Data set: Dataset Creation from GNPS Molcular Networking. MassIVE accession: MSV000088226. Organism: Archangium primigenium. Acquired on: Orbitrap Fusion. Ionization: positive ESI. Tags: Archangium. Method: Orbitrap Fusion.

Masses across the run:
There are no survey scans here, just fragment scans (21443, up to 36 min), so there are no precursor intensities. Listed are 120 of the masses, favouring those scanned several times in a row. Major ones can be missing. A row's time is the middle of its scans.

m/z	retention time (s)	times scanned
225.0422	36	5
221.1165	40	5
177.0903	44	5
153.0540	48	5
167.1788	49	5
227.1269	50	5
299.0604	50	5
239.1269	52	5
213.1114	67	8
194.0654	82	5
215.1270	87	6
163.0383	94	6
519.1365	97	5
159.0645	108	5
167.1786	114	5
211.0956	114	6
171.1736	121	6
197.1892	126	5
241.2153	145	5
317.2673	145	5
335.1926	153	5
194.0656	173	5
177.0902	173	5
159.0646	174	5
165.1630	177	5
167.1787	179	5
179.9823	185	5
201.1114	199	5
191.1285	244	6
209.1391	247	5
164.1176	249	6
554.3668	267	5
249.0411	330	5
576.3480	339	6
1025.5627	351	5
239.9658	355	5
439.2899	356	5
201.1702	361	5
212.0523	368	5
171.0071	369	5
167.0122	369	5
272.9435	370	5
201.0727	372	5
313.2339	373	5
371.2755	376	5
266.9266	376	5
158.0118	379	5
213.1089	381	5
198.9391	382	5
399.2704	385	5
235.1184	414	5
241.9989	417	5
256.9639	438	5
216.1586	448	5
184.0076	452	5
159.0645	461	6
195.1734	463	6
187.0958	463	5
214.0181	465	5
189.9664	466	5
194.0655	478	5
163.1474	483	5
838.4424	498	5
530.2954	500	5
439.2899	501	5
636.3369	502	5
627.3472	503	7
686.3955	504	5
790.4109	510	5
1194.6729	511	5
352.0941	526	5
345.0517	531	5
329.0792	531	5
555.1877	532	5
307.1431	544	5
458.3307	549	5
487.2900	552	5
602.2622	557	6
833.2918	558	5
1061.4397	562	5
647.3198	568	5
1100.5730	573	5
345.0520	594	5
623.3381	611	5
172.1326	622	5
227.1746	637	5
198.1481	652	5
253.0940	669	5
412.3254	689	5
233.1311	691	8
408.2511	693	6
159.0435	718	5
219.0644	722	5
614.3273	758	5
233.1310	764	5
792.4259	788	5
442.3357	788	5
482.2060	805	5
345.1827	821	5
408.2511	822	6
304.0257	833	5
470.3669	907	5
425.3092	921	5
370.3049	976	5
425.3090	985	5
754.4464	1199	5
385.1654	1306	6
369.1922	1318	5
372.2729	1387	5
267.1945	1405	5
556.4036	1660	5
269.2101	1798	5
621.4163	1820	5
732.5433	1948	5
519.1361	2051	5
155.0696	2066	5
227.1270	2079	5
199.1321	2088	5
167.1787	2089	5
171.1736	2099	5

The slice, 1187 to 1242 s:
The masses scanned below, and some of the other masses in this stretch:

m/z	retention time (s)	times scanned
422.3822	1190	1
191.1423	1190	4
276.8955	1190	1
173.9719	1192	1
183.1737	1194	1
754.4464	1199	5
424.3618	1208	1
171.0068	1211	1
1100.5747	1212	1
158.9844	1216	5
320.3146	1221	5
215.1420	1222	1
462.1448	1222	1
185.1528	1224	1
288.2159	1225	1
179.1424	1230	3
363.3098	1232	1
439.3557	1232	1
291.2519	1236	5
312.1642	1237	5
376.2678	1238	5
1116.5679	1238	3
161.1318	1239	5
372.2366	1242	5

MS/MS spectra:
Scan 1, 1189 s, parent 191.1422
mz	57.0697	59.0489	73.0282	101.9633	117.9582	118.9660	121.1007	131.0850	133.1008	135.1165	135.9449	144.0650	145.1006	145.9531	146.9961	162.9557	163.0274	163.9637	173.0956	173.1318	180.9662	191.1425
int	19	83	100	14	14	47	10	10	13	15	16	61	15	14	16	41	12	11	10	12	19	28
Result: Tentative composition C13H19O+. Some main peaks are unassigned, so the spectrum may be mixed.

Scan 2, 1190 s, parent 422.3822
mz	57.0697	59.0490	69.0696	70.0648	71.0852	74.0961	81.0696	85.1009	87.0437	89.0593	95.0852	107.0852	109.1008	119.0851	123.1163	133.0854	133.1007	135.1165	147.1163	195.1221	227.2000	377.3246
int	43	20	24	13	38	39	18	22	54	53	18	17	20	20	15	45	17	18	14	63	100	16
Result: Tentative composition C23H52NO5+. Confidence 0.88.
Peak formulas, by exact mass:
  m/z 377.3246 C21H45O5+ (C2H7N lost)
  m/z 227.2000 C14H27O2+
  m/z 195.1221 C8H19O5+
  m/z 147.1163 C11H15+
  m/z 135.1165 C10H15+
  m/z 133.1007 C10H13+
  m/z 123.1163 C9H15+
  m/z 119.0851 C9H11+
  m/z 109.1008 C8H13+
  m/z 107.0852 C8H11+
  m/z 95.0852 C7H11+
  m/z 87.0437 C4H7O2+
  m/z 85.1009 C6H13+
  m/z 81.0696 C6H9+
  m/z 71.0852 C5H11+
  m/z 69.0696 C5H9+
  m/z 59.0490 C3H7O+
  m/z 57.0697 C4H9+

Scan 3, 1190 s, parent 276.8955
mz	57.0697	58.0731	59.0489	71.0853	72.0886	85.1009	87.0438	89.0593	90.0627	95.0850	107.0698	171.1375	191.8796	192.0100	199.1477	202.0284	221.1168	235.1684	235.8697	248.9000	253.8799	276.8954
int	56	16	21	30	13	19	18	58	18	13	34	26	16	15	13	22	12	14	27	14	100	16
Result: Losses from the precursor: CO to 248.9000. Low-mass fragments fit 71.0853 C5H11+, 59.0489 C3H7O+, 57.0697 C4H9+.

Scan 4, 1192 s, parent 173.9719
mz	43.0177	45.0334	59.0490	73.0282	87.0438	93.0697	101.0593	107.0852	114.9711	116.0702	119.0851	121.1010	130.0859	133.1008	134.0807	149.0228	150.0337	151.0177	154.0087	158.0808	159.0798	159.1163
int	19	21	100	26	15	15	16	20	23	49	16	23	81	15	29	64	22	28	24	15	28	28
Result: No confident match or formula.

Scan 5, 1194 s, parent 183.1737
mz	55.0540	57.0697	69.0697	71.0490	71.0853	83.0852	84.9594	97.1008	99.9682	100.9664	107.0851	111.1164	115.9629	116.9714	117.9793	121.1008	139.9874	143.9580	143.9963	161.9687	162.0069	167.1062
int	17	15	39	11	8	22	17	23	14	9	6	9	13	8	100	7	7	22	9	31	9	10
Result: Tentative composition C12H23O+. Some main peaks are unassigned, so the spectrum may be mixed.

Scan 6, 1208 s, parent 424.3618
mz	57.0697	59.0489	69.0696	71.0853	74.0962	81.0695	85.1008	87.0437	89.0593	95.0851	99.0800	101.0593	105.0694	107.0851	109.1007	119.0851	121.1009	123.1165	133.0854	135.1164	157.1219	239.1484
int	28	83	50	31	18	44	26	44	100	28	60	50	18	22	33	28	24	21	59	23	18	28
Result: [M+NH4]+ of C22H46O6; a weak lead is Laureth-5, CCCCCCCCCCCCOCCOCCOCCOCCOCCO or something close to it. Confidence 0.57.
Peak formulas, by exact mass:
  m/z 239.1484 C10H23O6+
  m/z 157.1219 C9H17O2+
  m/z 135.1164 C10H15+
  m/z 123.1165 C9H15+
  m/z 121.1009 C9H13+
  m/z 119.0851 C9H11+
  m/z 109.1007 C8H13+
  m/z 107.0851 C8H11+
  m/z 105.0694 C8H9+
  m/z 101.0593 C5H9O2+
  m/z 99.0800 C6H11O+
  m/z 95.0851 C7H11+
  m/z 87.0437 C4H7O2+
  m/z 85.1008 C6H13+
  m/z 81.0695 C6H9+
  m/z 71.0853 C5H11+
  m/z 69.0696 C5H9+
  m/z 59.0489 C3H7O+
  m/z 57.0697 C4H9+
Structure candidates for C22H46O6 [M+NH4]+, most likely first:
  Laureth-5, CCCCCCCCCCCCOCCOCCOCCOCCOCCO, p=0.43
  something else, p=0.57

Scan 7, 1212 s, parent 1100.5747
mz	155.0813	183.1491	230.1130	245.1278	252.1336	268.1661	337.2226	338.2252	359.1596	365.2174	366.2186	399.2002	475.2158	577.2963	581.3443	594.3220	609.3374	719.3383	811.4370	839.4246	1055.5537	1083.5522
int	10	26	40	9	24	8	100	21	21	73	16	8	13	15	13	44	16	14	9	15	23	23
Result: Losses from the precursor: CH3NO to 1055.5537. Low-mass fragments fit 155.0813 C7H11N2O2+.

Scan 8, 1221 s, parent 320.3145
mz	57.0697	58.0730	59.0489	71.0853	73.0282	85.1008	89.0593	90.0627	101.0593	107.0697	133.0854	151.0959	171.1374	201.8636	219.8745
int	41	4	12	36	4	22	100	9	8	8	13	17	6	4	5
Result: Tentative composition C18H42NO3+. Confidence 0.70.
Peak formulas, by exact mass:
  m/z 171.1374 C10H19O2+
  m/z 107.0697 C4H11O3+
  m/z 101.0593 C5H9O2+
  m/z 85.1008 C6H13+
  m/z 73.0282 C3H5O2+
  m/z 71.0853 C5H11+
  m/z 59.0489 C3H7O+
  m/z 57.0697 C4H9+
Structure candidates for C18H38O3 [M+NH4]+, most likely first:
  2-(2-tetradecoxyethoxy)ethanol, CCCCCCCCCCCCCCOCCOCCO, p=0.23
  something else, p=0.77

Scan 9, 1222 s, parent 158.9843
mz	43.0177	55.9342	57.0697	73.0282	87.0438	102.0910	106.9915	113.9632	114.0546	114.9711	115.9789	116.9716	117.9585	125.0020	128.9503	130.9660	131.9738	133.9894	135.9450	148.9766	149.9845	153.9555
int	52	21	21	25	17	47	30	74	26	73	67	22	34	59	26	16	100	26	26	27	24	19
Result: Reads as iron adduct ion (FeC3H7N2O2+). Confidence 0.97.

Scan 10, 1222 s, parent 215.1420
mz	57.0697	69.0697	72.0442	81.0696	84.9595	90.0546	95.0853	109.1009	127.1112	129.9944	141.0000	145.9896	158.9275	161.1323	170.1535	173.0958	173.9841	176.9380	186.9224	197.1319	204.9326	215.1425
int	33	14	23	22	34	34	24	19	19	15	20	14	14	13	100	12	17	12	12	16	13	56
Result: Tentative composition C15H19O+. Some main peaks are unassigned, so the spectrum may be mixed.

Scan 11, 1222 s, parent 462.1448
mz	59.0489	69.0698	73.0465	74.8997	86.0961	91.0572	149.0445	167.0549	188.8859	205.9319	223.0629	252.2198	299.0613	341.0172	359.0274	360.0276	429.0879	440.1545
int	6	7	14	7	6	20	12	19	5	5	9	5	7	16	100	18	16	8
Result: Reads as siloxane background ion. Confidence 0.95.

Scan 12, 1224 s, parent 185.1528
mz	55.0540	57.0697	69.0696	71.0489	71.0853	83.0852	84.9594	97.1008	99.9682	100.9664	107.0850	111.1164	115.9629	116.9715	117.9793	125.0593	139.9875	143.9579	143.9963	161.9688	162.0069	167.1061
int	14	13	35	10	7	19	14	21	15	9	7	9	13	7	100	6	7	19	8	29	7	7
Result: C11H21O2+; most likely C11H20O2 as [M+H]+. No structure assigned. Some main peaks are unassigned, so the spectrum may be mixed.

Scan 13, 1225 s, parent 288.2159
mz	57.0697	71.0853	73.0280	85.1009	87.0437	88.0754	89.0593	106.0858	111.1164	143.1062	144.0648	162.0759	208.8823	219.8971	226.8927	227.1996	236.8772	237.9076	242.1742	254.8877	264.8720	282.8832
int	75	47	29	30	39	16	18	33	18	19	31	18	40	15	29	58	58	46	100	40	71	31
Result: Tentative composition C15H30NO4+. Confidence 0.75.
Peak formulas, by exact mass:
  m/z 242.1742 C13H24NO3+ (C2H6O lost)
  m/z 227.1996 C14H27O2+ (CH3NO2 lost)
  m/z 162.0759 C6H12NO4+
  m/z 144.0648 C6H10NO3+
  m/z 143.1062 C8H15O2+
  m/z 111.1164 C8H15+
  m/z 106.0858 C4H12NO2+
  m/z 88.0754 C4H10NO+
  m/z 87.0437 C4H7O2+
  m/z 85.1009 C6H13+
  m/z 73.0280 C3H5O2+
  m/z 71.0853 C5H11+
  m/z 57.0697 C4H9+

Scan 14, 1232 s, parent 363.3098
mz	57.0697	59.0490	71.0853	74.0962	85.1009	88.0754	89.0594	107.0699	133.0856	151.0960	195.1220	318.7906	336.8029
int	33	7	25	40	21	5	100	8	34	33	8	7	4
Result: Ion formula C20H43O5+; adduct and structure open. Confidence 0.99.
Peak formulas, by exact mass:
  m/z 195.1220 C8H19O5+
  m/z 151.0960 C6H15O4+
  m/z 107.0699 C4H11O3+
  m/z 85.1009 C6H13+
  m/z 71.0853 C5H11+
  m/z 59.0490 C3H7O+
  m/z 57.0697 C4H9+

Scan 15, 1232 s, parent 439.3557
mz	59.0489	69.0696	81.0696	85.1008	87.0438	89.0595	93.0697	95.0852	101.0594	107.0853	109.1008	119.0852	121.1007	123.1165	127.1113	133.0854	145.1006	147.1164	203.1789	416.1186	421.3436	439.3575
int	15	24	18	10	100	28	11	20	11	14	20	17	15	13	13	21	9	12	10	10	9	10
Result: Ion formula C30H47O2+; adduct and structure open. Confidence 1.00.
Peak formulas, by exact mass:
  m/z 439.3575 C30H47O2+ (precursor)
  m/z 203.1789 C15H23+
  m/z 147.1164 C11H15+
  m/z 145.1006 C11H13+
  m/z 127.1113 C8H15O+
  m/z 123.1165 C9H15+
  m/z 121.1007 C9H13+
  m/z 119.0852 C9H11+
  m/z 109.1008 C8H13+
  m/z 107.0853 C8H11+
  m/z 101.0594 C5H9O2+
  m/z 95.0852 C7H11+
  m/z 93.0697 C7H9+
  m/z 87.0438 C4H7O2+
  m/z 85.1008 C6H13+
  m/z 81.0696 C6H9+
  m/z 69.0696 C5H9+
  m/z 59.0489 C3H7O+

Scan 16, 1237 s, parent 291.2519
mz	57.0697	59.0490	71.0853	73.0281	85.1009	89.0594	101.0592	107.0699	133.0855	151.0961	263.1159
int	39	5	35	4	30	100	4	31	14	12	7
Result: [M+H]+ of C16H34O4; a weak lead is 2-[2-(2-decoxyethoxy)ethoxy]ethanol, CCCCCCCCCCOCCOCCOCCO or something close to it. Confidence 0.55.
Peak formulas, by exact mass:
  m/z 151.0961 C6H15O4+
  m/z 107.0699 C4H11O3+
  m/z 101.0592 C5H9O2+
  m/z 85.1009 C6H13+
  m/z 73.0281 C3H5O2+
  m/z 71.0853 C5H11+
  m/z 59.0490 C3H7O+
  m/z 57.0697 C4H9+

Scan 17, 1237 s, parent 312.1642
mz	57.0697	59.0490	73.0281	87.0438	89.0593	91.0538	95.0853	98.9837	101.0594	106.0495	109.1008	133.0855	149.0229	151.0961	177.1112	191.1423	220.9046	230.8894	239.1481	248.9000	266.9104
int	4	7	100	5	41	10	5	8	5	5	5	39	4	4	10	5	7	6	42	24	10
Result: C12H26NO8+; most likely C12H22O8 as [M+NH4]+. No structure assigned. Confidence 0.77.
Peak formulas, by exact mass:
  m/z 239.1481 C10H23O6+ (C2H3NO2 lost)
  m/z 177.1112 C8H17O4+
  m/z 151.0961 C6H15O4+
  m/z 149.0229 C8H5O3+
  m/z 133.0855 C6H13O3+
  m/z 109.1008 C8H13+
  m/z 101.0594 C5H9O2+
  m/z 95.0853 C7H11+
  m/z 91.0538 C7H7+
  m/z 89.0593 C4H9O2+
  m/z 87.0438 C4H7O2+
  m/z 73.0281 C3H5O2+
  m/z 59.0490 C3H7O+
  m/z 57.0697 C4H9+
Structure candidates for C12H22O8 [M+NH4]+, most likely first:
  O=COCCOCCOCCOCCOCCOC=O (in silico), p=0.14
  O=C(O)CCOCCOCCOCCOCCC(=O)O, p=0.07
  something else, p=0.79

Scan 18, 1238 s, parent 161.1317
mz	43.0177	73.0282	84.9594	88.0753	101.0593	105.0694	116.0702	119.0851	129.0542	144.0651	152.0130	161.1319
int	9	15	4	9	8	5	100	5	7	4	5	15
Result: Ion formula C12H17+; adduct and structure open. This ion alone may not settle the call. Some main peaks are unassigned, so the spectrum may be mixed.

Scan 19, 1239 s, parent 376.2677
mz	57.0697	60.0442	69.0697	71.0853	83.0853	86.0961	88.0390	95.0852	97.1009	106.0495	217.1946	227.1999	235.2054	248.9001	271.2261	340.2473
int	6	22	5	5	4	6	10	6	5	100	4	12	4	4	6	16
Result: C19H38NO6+; most likely C19H37NO6 as [M+H]+. No structure assigned. Confidence 0.99.
Peak formulas, by exact mass:
  m/z 340.2473 C19H34NO4+ (2 H2O lost)
  m/z 271.2261 C16H31O3+
  m/z 235.2054 C16H27O+
  m/z 227.1999 C14H27O2+
  m/z 217.1946 C16H25+
  m/z 106.0495 C3H8NO3+
  m/z 97.1009 C7H13+
  m/z 95.0852 C7H11+
  m/z 88.0390 C3H6NO2+
  m/z 86.0961 C5H12N+
  m/z 83.0853 C6H11+
  m/z 71.0853 C5H11+
  m/z 69.0697 C5H9+
  m/z 60.0442 C2H6NO+
  m/z 57.0697 C4H9+

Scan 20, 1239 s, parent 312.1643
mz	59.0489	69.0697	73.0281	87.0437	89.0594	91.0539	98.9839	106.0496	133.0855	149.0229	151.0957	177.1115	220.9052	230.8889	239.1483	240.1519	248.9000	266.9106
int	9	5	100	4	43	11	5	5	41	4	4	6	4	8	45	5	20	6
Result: C12H26NO8+; most likely C12H22O8 as [M+NH4]+. No structure assigned. Confidence 0.77.
Peak formulas, by exact mass:
  m/z 239.1483 C10H23O6+ (C2H3NO2 lost)
  m/z 177.1115 C8H17O4+
  m/z 151.0957 C6H15O4+
  m/z 149.0229 C8H5O3+
  m/z 133.0855 C6H13O3+
  m/z 91.0539 C7H7+
  m/z 89.0594 C4H9O2+
  m/z 87.0437 C4H7O2+
  m/z 73.0281 C3H5O2+
  m/z 69.0697 C5H9+
  m/z 59.0489 C3H7O+
Structure candidates for C12H22O8 [M+NH4]+, most likely first:
  O=COCCOCCOCCOCCOCCOC=O (in silico), p=0.14
  O=C(O)CCOCCOCCOCCOCCC(=O)O, p=0.07
  something else, p=0.79

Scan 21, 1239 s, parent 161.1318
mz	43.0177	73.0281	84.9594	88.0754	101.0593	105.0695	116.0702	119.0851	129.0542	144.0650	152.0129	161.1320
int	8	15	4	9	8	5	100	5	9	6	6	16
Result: Ion formula C12H17+; adduct and structure open. This ion alone may not settle the call. Some main peaks are unassigned, so the spectrum may be mixed.

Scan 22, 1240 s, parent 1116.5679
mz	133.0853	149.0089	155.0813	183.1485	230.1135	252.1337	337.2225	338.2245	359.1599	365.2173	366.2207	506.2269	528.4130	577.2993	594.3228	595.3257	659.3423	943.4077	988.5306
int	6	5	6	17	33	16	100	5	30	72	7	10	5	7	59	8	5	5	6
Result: Low-mass fragments fit 155.0813 C7H11N2O2+, 133.0853 C6H13O3+.

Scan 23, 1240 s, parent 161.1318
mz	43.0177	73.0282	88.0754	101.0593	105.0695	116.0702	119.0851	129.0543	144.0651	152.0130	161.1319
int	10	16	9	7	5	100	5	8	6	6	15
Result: Ion formula C12H17+; adduct and structure open. This ion alone may not settle the call. Some main peaks are unassigned, so the spectrum may be mixed.

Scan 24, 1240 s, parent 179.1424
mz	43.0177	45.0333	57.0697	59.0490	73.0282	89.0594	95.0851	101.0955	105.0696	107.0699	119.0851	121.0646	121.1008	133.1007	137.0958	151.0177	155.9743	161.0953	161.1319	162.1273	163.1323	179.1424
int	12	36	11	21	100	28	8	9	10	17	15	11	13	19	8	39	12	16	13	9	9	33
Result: C12H19O+; most likely C12H18O as [M+H]+. No structure assigned.

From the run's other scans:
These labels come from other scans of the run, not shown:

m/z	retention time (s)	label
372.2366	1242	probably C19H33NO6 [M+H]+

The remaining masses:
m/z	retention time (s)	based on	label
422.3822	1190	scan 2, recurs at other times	tentatively C23H52NO5+ (perhaps background, or a peak's tail)
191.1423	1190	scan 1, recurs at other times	tentatively C13H19O+ (the spectrum may be mixed) (perhaps background, or a peak's tail)
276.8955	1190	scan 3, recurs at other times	no label (perhaps background, or a peak's tail)
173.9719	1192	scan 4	no label
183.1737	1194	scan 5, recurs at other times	tentatively C12H23O+ (the spectrum may be mixed) (perhaps background, or a peak's tail)
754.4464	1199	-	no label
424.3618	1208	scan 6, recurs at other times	tentatively Laureth-5 or an isomer, C22H46O6 [M+NH4]+, usually a lab contaminant (perhaps background, or a peak's tail)
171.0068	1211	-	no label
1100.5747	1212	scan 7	no label
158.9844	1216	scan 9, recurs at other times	probably an iron adduct ion (perhaps background, or a peak's tail)
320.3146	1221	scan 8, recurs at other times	tentatively C18H42NO3+ (perhaps background, or a peak's tail)
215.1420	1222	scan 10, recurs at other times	tentatively C15H19O+ (the spectrum may be mixed) (perhaps background, or a peak's tail)
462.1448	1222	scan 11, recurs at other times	probably a siloxane background ion (perhaps background, or a peak's tail)
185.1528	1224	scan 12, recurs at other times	probably C11H20O2 [M+H]+ (the spectrum may be mixed) (perhaps background, or a peak's tail)
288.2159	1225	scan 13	tentatively C15H30NO4+
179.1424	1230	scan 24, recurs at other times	probably C12H18O [M+H]+ (perhaps background, or a peak's tail)
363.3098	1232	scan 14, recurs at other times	C20H43O5+ (perhaps background, or a peak's tail)
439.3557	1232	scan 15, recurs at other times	C30H47O2+ (perhaps background, or a peak's tail)
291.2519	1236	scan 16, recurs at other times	tentatively 2-[2-(2-decoxyethoxy)ethoxy]ethanol or an isomer, C16H34O4 [M+H]+, usually a lab contaminant (perhaps background, or a peak's tail)
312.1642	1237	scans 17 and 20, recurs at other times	probably C12H22O8 [M+NH4]+ (perhaps background, or a peak's tail)
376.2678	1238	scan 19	probably C19H37NO6 [M+H]+
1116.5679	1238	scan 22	no label
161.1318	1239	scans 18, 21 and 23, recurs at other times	probably C12H17+ (the spectrum may be mixed) (perhaps background, or a peak's tail)